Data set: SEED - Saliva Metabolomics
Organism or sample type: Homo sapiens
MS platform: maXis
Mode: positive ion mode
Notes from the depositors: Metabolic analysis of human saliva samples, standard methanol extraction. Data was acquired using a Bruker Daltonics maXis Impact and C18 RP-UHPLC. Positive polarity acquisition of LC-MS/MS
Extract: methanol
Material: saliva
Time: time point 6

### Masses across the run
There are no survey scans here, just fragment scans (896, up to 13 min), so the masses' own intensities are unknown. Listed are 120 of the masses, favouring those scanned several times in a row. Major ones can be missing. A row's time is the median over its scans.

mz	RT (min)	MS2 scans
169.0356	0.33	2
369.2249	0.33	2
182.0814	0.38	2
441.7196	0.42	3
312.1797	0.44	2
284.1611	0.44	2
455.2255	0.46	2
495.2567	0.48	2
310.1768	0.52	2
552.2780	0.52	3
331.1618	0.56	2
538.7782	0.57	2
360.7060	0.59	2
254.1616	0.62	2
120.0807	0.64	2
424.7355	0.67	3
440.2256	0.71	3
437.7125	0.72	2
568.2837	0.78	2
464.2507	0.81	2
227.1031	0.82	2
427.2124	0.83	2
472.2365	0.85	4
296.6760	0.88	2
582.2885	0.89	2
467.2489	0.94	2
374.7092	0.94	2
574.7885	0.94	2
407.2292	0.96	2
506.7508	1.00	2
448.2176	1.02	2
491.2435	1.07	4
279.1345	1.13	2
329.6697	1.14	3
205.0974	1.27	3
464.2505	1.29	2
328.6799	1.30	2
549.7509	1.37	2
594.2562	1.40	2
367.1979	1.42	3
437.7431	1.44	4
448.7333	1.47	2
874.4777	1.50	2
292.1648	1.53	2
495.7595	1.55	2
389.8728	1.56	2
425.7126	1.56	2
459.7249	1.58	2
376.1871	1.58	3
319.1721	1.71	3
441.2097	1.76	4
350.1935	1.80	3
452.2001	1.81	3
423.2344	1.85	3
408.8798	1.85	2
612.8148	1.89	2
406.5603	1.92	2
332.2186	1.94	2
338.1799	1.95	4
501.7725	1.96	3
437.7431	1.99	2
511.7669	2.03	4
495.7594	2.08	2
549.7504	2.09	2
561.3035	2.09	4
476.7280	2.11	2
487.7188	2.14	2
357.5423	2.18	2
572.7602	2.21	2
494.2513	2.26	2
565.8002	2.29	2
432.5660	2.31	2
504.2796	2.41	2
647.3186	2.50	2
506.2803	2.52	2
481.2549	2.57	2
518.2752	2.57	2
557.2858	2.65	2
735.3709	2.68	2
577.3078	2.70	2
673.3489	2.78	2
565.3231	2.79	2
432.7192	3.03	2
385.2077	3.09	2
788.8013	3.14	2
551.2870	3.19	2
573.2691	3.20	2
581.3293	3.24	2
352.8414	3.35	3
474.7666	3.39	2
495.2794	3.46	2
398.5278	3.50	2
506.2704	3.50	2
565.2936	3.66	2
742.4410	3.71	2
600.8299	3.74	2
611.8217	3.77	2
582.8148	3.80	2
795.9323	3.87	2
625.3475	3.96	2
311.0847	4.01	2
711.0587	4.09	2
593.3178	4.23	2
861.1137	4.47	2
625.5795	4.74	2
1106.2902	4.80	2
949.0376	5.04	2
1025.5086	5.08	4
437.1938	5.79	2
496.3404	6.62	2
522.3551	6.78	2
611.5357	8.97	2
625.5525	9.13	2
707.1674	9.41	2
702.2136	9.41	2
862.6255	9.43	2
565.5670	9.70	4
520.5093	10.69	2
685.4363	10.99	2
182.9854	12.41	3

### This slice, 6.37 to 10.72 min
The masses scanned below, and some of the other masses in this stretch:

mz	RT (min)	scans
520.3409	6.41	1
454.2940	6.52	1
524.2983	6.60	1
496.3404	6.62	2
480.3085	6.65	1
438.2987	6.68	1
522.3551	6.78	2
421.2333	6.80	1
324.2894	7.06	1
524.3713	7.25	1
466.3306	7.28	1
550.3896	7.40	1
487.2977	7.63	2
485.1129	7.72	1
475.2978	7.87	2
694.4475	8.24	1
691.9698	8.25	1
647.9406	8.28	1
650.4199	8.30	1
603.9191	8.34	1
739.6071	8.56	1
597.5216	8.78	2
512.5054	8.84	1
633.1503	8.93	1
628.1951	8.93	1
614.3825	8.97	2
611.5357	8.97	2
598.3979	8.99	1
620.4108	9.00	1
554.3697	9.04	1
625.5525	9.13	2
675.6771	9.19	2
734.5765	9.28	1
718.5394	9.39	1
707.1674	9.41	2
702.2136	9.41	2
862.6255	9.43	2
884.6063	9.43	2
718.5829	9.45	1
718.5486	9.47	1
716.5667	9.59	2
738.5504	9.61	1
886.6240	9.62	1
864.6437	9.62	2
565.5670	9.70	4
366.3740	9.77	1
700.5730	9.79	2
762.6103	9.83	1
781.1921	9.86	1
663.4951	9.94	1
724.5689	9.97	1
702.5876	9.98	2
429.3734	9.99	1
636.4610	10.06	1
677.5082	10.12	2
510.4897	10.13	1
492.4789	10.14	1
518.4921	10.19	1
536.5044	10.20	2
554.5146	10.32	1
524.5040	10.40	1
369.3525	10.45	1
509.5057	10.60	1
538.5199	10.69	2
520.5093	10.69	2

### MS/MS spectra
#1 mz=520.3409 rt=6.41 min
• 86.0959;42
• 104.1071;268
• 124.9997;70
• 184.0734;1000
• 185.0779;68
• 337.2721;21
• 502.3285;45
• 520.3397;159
lysophosphatidylcholine; LPC 18:2; C26H50NO7P; [M+H]+.
Peaks:
- m/z 86.0959 C5H12N+
- m/z 104.1071 C5H14NO+
- m/z 124.9997 C2H6O4P+
- m/z 184.0734 C5H15NO4P+
- m/z 502.3285 C26H49NO6P+ (loss of H2O)
- m/z 520.3397 C26H51NO7P+ (precursor)

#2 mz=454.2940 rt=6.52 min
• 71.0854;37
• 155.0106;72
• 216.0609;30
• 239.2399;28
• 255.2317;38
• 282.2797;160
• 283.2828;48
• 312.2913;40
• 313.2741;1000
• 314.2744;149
Fragments are those of a lysophosphatidylethanolamine. Mass fits LPE 16:0, C21H44NO7P, as [M+H]+.
Peaks:
- m/z 155.0106 C3H8O5P+
- m/z 282.2797 C18H36NO+
- m/z 312.2913 C19H38NO2+
- m/z 313.2741 C19H37O3+

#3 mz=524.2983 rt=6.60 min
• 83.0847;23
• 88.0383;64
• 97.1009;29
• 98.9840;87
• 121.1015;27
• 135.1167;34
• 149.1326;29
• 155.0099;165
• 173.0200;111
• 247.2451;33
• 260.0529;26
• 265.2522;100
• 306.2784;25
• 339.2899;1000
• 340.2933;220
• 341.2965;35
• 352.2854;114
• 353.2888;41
Tentative: LPS 18:1 (C24H46NO9P, [M+H]+). Double-bond position and branching are not determined.
Peaks:
- m/z 88.0383 C3H6NO2+
- m/z 98.9840 H4O4P+
- m/z 121.1015 C9H13+
- m/z 155.0099 C3H8O5P+
- m/z 173.0200 C3H10O6P+
- m/z 265.2522 C18H33O+
- m/z 339.2899 C21H39O3+
- m/z 352.2854 C21H38NO3+

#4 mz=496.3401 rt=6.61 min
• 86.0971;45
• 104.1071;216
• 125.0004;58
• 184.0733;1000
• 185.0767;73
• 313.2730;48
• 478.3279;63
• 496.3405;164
Fragments are those of a lysophosphatidylcholine. Mass fits LPC 16:0, C24H50NO7P, as [M+H]+. The spectrum gives chain length, not branching or attachment site.
Peaks:
- m/z 86.0971 C5H12N+
- m/z 104.1071 C5H14NO+
- m/z 125.0004 C2H6O4P+
- m/z 184.0733 C5H15NO4P+
- m/z 313.2730 C19H37O3+
- m/z 478.3279 C24H49NO6P+ (loss of H2O)
- m/z 496.3405 C24H51NO7P+ (precursor)

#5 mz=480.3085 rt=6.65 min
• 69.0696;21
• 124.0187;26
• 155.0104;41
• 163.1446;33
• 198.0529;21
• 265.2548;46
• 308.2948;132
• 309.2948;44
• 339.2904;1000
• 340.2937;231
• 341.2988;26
Fragments are those of a lysophosphatidylethanolamine. Mass fits LPE 18:1, C23H46NO7P, as [M+H]+. Double-bond position and branching are not determined.
Peaks:
- m/z 155.0104 C3H8O5P+
- m/z 308.2948 C20H38NO+
- m/z 339.2904 C21H39O3+

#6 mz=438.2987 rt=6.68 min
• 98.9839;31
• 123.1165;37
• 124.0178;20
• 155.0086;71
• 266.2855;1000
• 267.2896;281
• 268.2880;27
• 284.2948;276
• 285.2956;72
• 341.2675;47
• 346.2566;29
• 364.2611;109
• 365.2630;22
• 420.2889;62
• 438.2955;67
[M+H]+ of C21H44NO6P. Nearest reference: LPE O-16:1; the fit is partial.
Peaks:
- m/z 98.9839 H4O4P+
- m/z 266.2855 C18H36N+
- m/z 284.2948 C18H38NO+
- m/z 364.2611 C18H39NO4P+ (loss of C3H6O2)
- m/z 420.2889 C21H43NO5P+ (loss of H2O)
- m/z 438.2955 C21H45NO6P+ (precursor)

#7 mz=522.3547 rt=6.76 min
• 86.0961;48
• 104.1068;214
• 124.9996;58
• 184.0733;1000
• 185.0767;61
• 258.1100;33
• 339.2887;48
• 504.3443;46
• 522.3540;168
LPC 18:1, C26H52NO7P, [M+H]+; lysophosphatidylcholine by its class-specific fragments. Double-bond position and branching are not determined.
Peaks:
- m/z 86.0961 C5H12N+
- m/z 104.1068 C5H14NO+
- m/z 124.9996 C2H6O4P+
- m/z 184.0733 C5H15NO4P+
- m/z 339.2887 C21H39O3+
- m/z 504.3443 C26H51NO6P+ (loss of H2O)
- m/z 522.3540 C26H53NO7P+ (precursor)

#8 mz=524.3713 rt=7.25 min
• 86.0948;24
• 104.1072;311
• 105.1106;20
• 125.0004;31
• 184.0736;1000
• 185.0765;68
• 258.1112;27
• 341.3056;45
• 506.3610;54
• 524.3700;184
LPC 18:0, C26H54NO7P, [M+H]+; lysophosphatidylcholine by its class-specific fragments.
Peaks:
- m/z 104.1072 C5H14NO+
- m/z 184.0736 C5H15NO4P+
- m/z 341.3056 C21H41O3+
- m/z 506.3610 C26H53NO6P+ (loss of H2O)
- m/z 524.3700 C26H55NO7P+ (precursor)

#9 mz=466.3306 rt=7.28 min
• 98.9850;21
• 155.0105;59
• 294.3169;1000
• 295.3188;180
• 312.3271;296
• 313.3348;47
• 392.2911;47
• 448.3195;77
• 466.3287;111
Ion C23H49NO6P+, likely [M+H]+ of C23H48NO6P; structure open.
Structure candidates for C23H48NO6P [M+H]+, most likely first:
- CCCCCCCCC=CCCCCCCCCNCCOP(=O)(O)OCC(O)CO (in silico), p=0.09
- not listed, p=0.91
Peaks:
- m/z 155.0105 C3H8O5P+
- m/z 294.3169 C20H40N+
- m/z 312.3271 C20H42NO+
- m/z 392.2911 C20H43NO4P+ (loss of C3H6O2)
- m/z 448.3195 C23H47NO5P+ (loss of H2O)
- m/z 466.3287 C23H49NO6P+ (precursor)

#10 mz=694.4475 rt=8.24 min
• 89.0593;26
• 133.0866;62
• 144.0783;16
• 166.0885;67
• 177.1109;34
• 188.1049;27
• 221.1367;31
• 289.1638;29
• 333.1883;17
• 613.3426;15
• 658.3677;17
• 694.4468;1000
Fragments with one fitting formula: 133.0866 C6H13O3+, 89.0593 C4H9O2+.

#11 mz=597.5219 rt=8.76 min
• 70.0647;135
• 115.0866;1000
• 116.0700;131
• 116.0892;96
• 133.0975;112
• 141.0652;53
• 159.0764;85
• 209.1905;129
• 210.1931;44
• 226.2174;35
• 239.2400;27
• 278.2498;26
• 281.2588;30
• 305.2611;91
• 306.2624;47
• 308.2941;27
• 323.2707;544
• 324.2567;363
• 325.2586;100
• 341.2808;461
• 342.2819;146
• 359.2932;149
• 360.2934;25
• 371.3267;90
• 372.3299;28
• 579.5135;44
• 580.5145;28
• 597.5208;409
Ion C35H69N2O5+, likely [M+H]+ of C35H68N2O5; structure open.
Structure candidates for C35H68N2O5 [M+H]+, most likely first:
- CCCCCCCCCCCCCCCC(=O)OC(CCCCCCCCCCC)CC(=O)NC(CCCN)C(=O)O (in silico), p=0.19
- CCCCCCCCCCCCCCCC(=O)OC(CCCCCC)CCCCCCC(=O)NC(CCCN)C(=O)O, p=0.04
- CCCCCCCCCCCCCCCC(=O)NCCCC(NC(=O)CC(O)CCCCCCCCCCC)C(=O)O (in silico), p=0.03
- not listed, p=0.74
Peaks:
- m/z 70.0647 C4H8N+
- m/z 115.0866 C5H11N2O+
- m/z 116.0700 C5H10NO2+
- m/z 133.0975 C5H13N2O2+
- m/z 141.0652 C6H9N2O2+
- m/z 159.0764 C6H11N2O3+
- m/z 209.1905 C14H25O+
- m/z 306.2624 C16H36NO4+
- m/z 323.2707 C19H35N2O2+
- m/z 324.2567 C22H32N2+•
- m/z 341.2808 C19H37N2O3+
- m/z 371.3267 C21H43N2O3+
- m/z 597.5208 C35H69N2O5+ (precursor)

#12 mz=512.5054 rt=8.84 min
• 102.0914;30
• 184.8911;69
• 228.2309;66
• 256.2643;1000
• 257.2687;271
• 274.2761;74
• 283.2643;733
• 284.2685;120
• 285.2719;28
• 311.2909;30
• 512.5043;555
Ion formula C32H66NO3+; adduct and structure open.
Peaks:
- m/z 228.2309 C14H30NO+
- m/z 256.2643 C16H34NO+
- m/z 283.2643 C18H35O2+
- m/z 512.5043 C32H66NO3+ (precursor)

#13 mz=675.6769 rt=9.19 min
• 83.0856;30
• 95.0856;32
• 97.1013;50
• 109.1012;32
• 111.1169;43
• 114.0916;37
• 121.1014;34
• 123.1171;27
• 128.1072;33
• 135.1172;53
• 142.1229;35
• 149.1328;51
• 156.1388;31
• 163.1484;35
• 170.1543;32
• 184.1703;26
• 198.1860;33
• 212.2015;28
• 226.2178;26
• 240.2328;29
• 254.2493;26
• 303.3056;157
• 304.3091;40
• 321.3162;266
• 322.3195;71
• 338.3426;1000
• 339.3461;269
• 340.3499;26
Ion formula C44H87N2O2+; adduct and structure open. Class: Fatty Acyls.
Peaks:
- m/z 97.1013 C7H13+
- m/z 111.1169 C8H15+
- m/z 135.1172 C10H15+
- m/z 149.1328 C11H17+
- m/z 303.3056 C22H39+
- m/z 321.3162 C22H41O+
- m/z 338.3426 C22H44NO+

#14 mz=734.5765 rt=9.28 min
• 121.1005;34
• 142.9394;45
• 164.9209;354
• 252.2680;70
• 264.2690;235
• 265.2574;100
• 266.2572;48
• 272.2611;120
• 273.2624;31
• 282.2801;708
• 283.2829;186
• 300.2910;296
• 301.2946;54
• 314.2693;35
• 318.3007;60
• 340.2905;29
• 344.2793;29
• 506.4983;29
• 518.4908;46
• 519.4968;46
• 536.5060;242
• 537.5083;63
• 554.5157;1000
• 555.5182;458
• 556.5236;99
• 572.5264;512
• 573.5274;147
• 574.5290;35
Ion C40H80NO10+, likely [M+H]+ of C40H79NO10; structure open.
Peaks:
- m/z 252.2680 C17H34N+
- m/z 264.2690 C18H34N+
- m/z 282.2801 C18H36NO+
- m/z 300.2910 C18H38NO2+
- m/z 318.3007 C18H40NO3+
- m/z 536.5060 C34H66NO3+
- m/z 554.5157 C34H68NO4+
- m/z 572.5264 C34H70NO5+

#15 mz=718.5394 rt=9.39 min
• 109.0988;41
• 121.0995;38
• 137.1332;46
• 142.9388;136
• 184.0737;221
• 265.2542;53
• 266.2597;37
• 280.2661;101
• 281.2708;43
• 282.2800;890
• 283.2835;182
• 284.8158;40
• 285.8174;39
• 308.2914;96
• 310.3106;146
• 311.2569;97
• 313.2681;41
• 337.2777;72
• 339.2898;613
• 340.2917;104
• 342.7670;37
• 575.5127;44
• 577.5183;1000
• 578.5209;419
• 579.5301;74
Ion formula C39H77NO8P+; adduct and structure open. Class: Glycerophospholipids.
Peaks:
- m/z 137.1332 C10H17+
- m/z 184.0737 C5H15NO4P+
- m/z 265.2542 C18H33O+
- m/z 282.2800 C18H36NO+
- m/z 310.3106 C20H40NO+
- m/z 311.2569 C19H35O3+
- m/z 339.2898 C21H39O3+
- m/z 577.5183 C37H69O4+

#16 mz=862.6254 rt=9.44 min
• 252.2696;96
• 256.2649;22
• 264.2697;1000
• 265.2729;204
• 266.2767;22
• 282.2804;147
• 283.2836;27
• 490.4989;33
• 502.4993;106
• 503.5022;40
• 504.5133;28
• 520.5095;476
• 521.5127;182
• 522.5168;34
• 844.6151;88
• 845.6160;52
Lipid Hex2Cer 18:1;O2/16:0 (C46H87NO13, [M+H]+), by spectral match. Double-bond positions are not determined.
Peaks:
- m/z 252.2696 C17H34N+
- m/z 256.2649 C16H34NO+
- m/z 264.2697 C18H34N+
- m/z 282.2804 C18H36NO+
- m/z 490.4989 C33H64NO+
- m/z 502.4993 C34H64NO+
- m/z 504.5133 C34H66NO+
- m/z 520.5095 C34H66NO2+
- m/z 844.6151 C46H86NO12+ (loss of H2O)

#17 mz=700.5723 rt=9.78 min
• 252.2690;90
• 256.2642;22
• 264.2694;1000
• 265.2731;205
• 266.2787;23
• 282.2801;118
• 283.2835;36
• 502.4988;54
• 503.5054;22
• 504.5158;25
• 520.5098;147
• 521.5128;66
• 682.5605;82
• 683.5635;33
Level 3: HexCer 18:1;O2/16:0 | C40H77NO8 | [M+H]+.
Peaks:
- m/z 252.2690 C17H34N+
- m/z 264.2694 C18H34N+
- m/z 282.2801 C18H36NO+
- m/z 502.4988 C34H64NO+
- m/z 520.5098 C34H66NO2+
- m/z 682.5605 C40H76NO7+ (loss of H2O)

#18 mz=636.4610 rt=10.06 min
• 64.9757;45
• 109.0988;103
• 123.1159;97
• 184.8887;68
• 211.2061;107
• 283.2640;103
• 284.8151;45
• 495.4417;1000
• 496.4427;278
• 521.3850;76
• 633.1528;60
phosphatidylethanolamine; PE 28:0; C33H66NO8P; [M+H]+. Sum composition; the individual chains are not resolved.
Peaks:
- m/z 123.1159 C9H15+
- m/z 211.2061 C14H27O+
- m/z 283.2640 C18H35O2+
- m/z 495.4417 C31H59O4+

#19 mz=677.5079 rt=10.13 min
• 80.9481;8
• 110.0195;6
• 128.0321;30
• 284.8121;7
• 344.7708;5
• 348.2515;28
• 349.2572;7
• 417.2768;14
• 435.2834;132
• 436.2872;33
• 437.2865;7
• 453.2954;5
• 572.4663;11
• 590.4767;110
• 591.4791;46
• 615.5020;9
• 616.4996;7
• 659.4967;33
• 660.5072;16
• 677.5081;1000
Ion C37H70N2NaO7+, likely [M+Na]+ of C37H70N2O7; structure open.
Structure candidates for C37H70N2O7 [M+Na]+, most likely first:
- CC(C)CCCCCCCCCCCC(=O)OC(CCCCCCCCCCCC(C)C)CC(=O)NCC(=O)NC(CO)C(=O)O, p=0.48
- NAGlySer 15:0/17:0, CCCCCCCCCCCCCCC(=O)OC(CCCCCCCC)CCCCCCCC(=O)NCC(=O)NC(CO)C(=O)O, p=0.07
- CCCC(C)CCCCCCCCCC(CC(=O)NCC(=O)NC(CO)C(=O)O)OC(=O)CCCCCCCCCCCC(C)C, p=0.05
- not listed, p=0.40
Peaks:
- m/z 128.0321 C3H7NNaO3+
- m/z 435.2834 C22H40N2NaO5+
- m/z 659.4967 C37H68N2NaO6+ (loss of H2O)
- m/z 660.5072 C37H69N2NaO6+•
- m/z 677.5081 C37H70N2NaO7+ (precursor)

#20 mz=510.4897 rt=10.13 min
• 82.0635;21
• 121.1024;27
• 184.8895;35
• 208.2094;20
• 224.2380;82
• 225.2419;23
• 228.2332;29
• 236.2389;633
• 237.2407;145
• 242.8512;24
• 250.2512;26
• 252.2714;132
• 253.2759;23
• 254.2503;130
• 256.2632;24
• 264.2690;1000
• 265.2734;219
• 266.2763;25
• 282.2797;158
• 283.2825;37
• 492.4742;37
[M+H]+ of Cer 32:1;O2, C32H63NO3 (rule-based lipid annotation).
Peaks:
- m/z 224.2380 C15H30N+
- m/z 264.2690 C18H34N+
- m/z 282.2797 C18H36NO+

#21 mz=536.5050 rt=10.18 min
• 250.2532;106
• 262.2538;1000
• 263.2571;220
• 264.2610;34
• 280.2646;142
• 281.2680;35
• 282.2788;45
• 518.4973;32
Tentatively the lipid Cer 34:2;O2 (C34H65NO3, [M+H]+).
Peaks:
- m/z 250.2532 C17H32N+
- m/z 262.2538 C18H32N+
- m/z 280.2646 C18H34NO+
- m/z 282.2788 C18H36NO+

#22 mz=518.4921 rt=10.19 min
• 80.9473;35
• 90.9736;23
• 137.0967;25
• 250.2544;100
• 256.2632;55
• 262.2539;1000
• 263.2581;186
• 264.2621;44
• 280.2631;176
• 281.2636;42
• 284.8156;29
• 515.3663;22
Comes out with scan 21, and together they fit one molecule, C34H65NO3, as [M+H]+ there and [M+H-H2O]+ here. The ion is then C34H64NO2+.
Peaks:
- m/z 250.2544 C17H32N+
- m/z 256.2632 C16H34NO+
- m/z 262.2539 C18H32N+
- m/z 280.2631 C18H34NO+

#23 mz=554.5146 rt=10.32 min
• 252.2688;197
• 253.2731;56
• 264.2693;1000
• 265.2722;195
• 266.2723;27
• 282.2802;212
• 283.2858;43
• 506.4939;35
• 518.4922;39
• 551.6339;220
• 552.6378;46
Ion C34H68NO4+, likely [M+H]+ of C34H67NO4; structure open.
Peaks:
- m/z 252.2688 C17H34N+
- m/z 264.2693 C18H34N+
- m/z 282.2802 C18H36NO+

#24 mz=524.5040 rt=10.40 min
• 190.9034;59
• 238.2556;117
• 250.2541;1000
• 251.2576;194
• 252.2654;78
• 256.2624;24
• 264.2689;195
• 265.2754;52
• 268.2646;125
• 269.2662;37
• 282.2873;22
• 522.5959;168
Ion C33H66NO3+, likely [M+H]+ of C33H65NO3; structure open.
Peaks:
- m/z 250.2541 C17H32N+
- m/z 264.2689 C18H34N+
- m/z 268.2646 C17H34NO+

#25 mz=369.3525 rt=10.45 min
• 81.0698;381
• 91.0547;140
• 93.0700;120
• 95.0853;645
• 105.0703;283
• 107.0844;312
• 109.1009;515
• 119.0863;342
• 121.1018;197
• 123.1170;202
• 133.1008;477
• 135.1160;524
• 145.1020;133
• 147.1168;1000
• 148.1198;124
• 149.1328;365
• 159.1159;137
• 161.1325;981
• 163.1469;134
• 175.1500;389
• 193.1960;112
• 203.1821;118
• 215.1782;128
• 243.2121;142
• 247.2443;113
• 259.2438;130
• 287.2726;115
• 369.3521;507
Ion formula C27H45+; adduct and structure open.
Peaks:
- m/z 81.0698 C6H9+
- m/z 91.0547 C7H7+
- m/z 93.0700 C7H9+
- m/z 95.0853 C7H11+
- m/z 105.0703 C8H9+
- m/z 109.1009 C8H13+
- m/z 119.0863 C9H11+
- m/z 121.1018 C9H13+
- m/z 123.1170 C9H15+
- m/z 133.1008 C10H13+
- m/z 135.1160 C10H15+
- m/z 145.1020 C11H13+
- m/z 147.1168 C11H15+
- m/z 149.1328 C11H17+
- m/z 159.1159 C12H15+
- m/z 161.1325 C12H17+
- m/z 193.1960 C14H25+
- m/z 215.1782 C16H23+
- m/z 243.2121 C18H27+
- m/z 287.2726 C21H35+ (loss of C6H10)
- m/z 369.3521 C27H45+ (precursor)

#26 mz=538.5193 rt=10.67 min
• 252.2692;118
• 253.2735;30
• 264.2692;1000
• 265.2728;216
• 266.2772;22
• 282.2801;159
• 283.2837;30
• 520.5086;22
ceramide; Cer 18:1;O2/16:0; C34H67NO3; [M+H]+.
Peaks:
- m/z 252.2692 C17H34N+
- m/z 264.2692 C18H34N+
- m/z 282.2801 C18H36NO+

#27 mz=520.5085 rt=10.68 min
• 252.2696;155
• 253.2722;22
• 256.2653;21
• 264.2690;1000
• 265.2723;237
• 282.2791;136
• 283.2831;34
Elutes with scan 26, and together they fit one molecule, C34H67NO3, as [M+H]+ there and [M+H-H2O]+ here. Lipid: Cer 18:1;O2/16:0 (C34H67NO3, [M+H-H2O]+).
Peaks:
- m/z 252.2696 C17H34N+
- m/z 264.2690 C18H34N+
- m/z 282.2791 C18H36NO+

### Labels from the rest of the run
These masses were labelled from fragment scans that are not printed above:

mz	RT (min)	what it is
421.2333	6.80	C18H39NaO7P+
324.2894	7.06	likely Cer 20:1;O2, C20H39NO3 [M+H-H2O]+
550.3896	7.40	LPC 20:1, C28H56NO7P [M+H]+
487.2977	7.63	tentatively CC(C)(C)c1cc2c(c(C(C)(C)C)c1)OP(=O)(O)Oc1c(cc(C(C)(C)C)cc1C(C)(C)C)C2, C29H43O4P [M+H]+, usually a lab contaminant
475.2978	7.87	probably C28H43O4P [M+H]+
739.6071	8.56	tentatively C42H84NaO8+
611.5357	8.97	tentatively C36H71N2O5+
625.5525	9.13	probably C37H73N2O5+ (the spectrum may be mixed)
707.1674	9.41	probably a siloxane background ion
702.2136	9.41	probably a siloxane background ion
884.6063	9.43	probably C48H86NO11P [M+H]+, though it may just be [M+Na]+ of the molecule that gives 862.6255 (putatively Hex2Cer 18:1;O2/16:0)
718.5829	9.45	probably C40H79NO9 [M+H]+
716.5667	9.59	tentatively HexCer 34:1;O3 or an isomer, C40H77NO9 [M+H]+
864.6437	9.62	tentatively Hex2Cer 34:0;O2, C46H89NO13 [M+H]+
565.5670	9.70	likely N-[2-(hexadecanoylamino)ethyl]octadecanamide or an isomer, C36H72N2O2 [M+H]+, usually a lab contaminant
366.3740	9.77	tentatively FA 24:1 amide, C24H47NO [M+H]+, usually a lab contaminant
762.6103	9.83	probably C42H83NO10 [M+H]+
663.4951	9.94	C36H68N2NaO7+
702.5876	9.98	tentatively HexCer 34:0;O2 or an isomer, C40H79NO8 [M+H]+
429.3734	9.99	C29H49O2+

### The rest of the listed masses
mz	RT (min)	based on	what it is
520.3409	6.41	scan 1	LPC 18:2, C26H50NO7P [M+H]+
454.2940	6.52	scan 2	LPE 16:0, C21H44NO7P [M+H]+
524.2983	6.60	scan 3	tentatively LPS 18:1 or an isomer, C24H46NO9P [M+H]+
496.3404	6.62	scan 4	LPC 16:0, C24H50NO7P [M+H]+
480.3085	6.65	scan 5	LPE 18:1, C23H46NO7P [M+H]+
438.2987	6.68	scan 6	tentatively LPE O-16:1 or an isomer, C21H44NO6P [M+H]+
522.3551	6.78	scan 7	LPC 18:1, C26H52NO7P [M+H]+
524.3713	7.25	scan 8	LPC 18:0, C26H54NO7P [M+H]+
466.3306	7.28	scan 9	probably C23H48NO6P [M+H]+
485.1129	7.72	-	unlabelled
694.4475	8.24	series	likely an ethoxylated polymer, in a series 44.026 Da apart in neutral mass
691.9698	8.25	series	likely an ethoxylated polymer, in a series 44.026 Da apart in neutral mass
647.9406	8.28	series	likely an ethoxylated polymer, in a series 44.026 Da apart in neutral mass
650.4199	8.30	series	likely an ethoxylated polymer, in a series 44.026 Da apart in neutral mass
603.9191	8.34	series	likely an ethoxylated polymer, in a series 44.026 Da apart in neutral mass
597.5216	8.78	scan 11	probably C35H68N2O5 [M+H]+
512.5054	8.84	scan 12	C32H66NO3+
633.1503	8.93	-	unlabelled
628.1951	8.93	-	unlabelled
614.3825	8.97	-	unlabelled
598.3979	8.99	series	likely an ethoxylated polymer, in a series 44.026 Da apart in neutral mass
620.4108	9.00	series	likely an ethoxylated polymer, in a series 44.026 Da apart in neutral mass
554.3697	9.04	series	likely an ethoxylated polymer, in a series 44.026 Da apart in neutral mass
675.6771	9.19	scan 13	C44H87N2O2+
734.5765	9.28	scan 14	probably C40H79NO10 [M+H]+
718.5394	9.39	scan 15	C39H77NO8P+
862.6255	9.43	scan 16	putatively Hex2Cer 18:1;O2/16:0, C46H87NO13 [M+H]+
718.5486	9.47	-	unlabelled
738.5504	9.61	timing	probably [M+Na]+ of the molecule that gives 716.5667 (tentatively HexCer 34:1;O3 or an isomer)
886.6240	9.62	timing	probably [M+Na]+ of the molecule that gives 864.6437 (tentatively Hex2Cer 34:0;O2)
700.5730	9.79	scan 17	HexCer 18:1;O2/16:0, C40H77NO8 [M+H]+
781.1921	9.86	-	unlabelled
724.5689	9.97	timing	probably [M+Na]+ of the molecule that gives 702.5876 (tentatively HexCer 34:0;O2 or an isomer)
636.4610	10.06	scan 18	PE 28:0, C33H66NO8P [M+H]+
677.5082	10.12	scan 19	probably C37H70N2O7 [M+Na]+
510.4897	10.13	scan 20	Cer 32:1;O2, C32H63NO3 [M+H]+
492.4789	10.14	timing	probably [M+H-H2O]+ of the molecule that gives 510.4897 (Cer 32:1;O2)
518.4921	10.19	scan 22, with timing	probably [M+H-H2O]+ of the molecule that gives 536.5044 (tentatively Cer 34:2;O2)
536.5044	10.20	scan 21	tentatively Cer 34:2;O2, C34H65NO3 [M+H]+
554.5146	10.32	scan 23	probably C34H67NO4 [M+H]+
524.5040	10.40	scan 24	probably C33H65NO3 [M+H]+
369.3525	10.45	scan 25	C27H45+
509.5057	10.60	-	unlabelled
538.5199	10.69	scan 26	Cer 18:1;O2/16:0, C34H67NO3 [M+H]+
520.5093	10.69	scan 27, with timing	probably [M+H-H2O]+ of the molecule that gives 538.5199 (Cer 18:1;O2/16:0)

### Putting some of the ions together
- At 9.59 min, 2 masses probably come from one molecule, tentatively HexCer 34:1;O3 or an isomer (C40H77NO9): 716.5667 [M+H]+ and 738.5504 [M+Na]+.
- At 9.62 min, 2 masses probably come from one molecule, tentatively Hex2Cer 34:0;O2 (C46H89NO13): 864.6437 [M+H]+ and 886.6240 [M+Na]+.
- At 9.98 min, 2 masses probably come from one molecule, tentatively HexCer 34:0;O2 or an isomer (C40H79NO8): 702.5876 [M+H]+ and 724.5689 [M+Na]+.
- At 10.13 min, 2 masses probably come from one molecule, Cer 32:1;O2 (C32H63NO3): 510.4897 [M+H]+ and 492.4789 [M+H-H2O]+.
- At 10.20 min, 2 masses probably come from one molecule, tentatively Cer 34:2;O2 (C34H65NO3): 536.5044 [M+H]+ and 518.4921 [M+H-H2O]+.
- At 10.69 min, 2 masses probably come from one molecule, Cer 18:1;O2/16:0 (C34H67NO3): 538.5199 [M+H]+ and 520.5093 [M+H-H2O]+.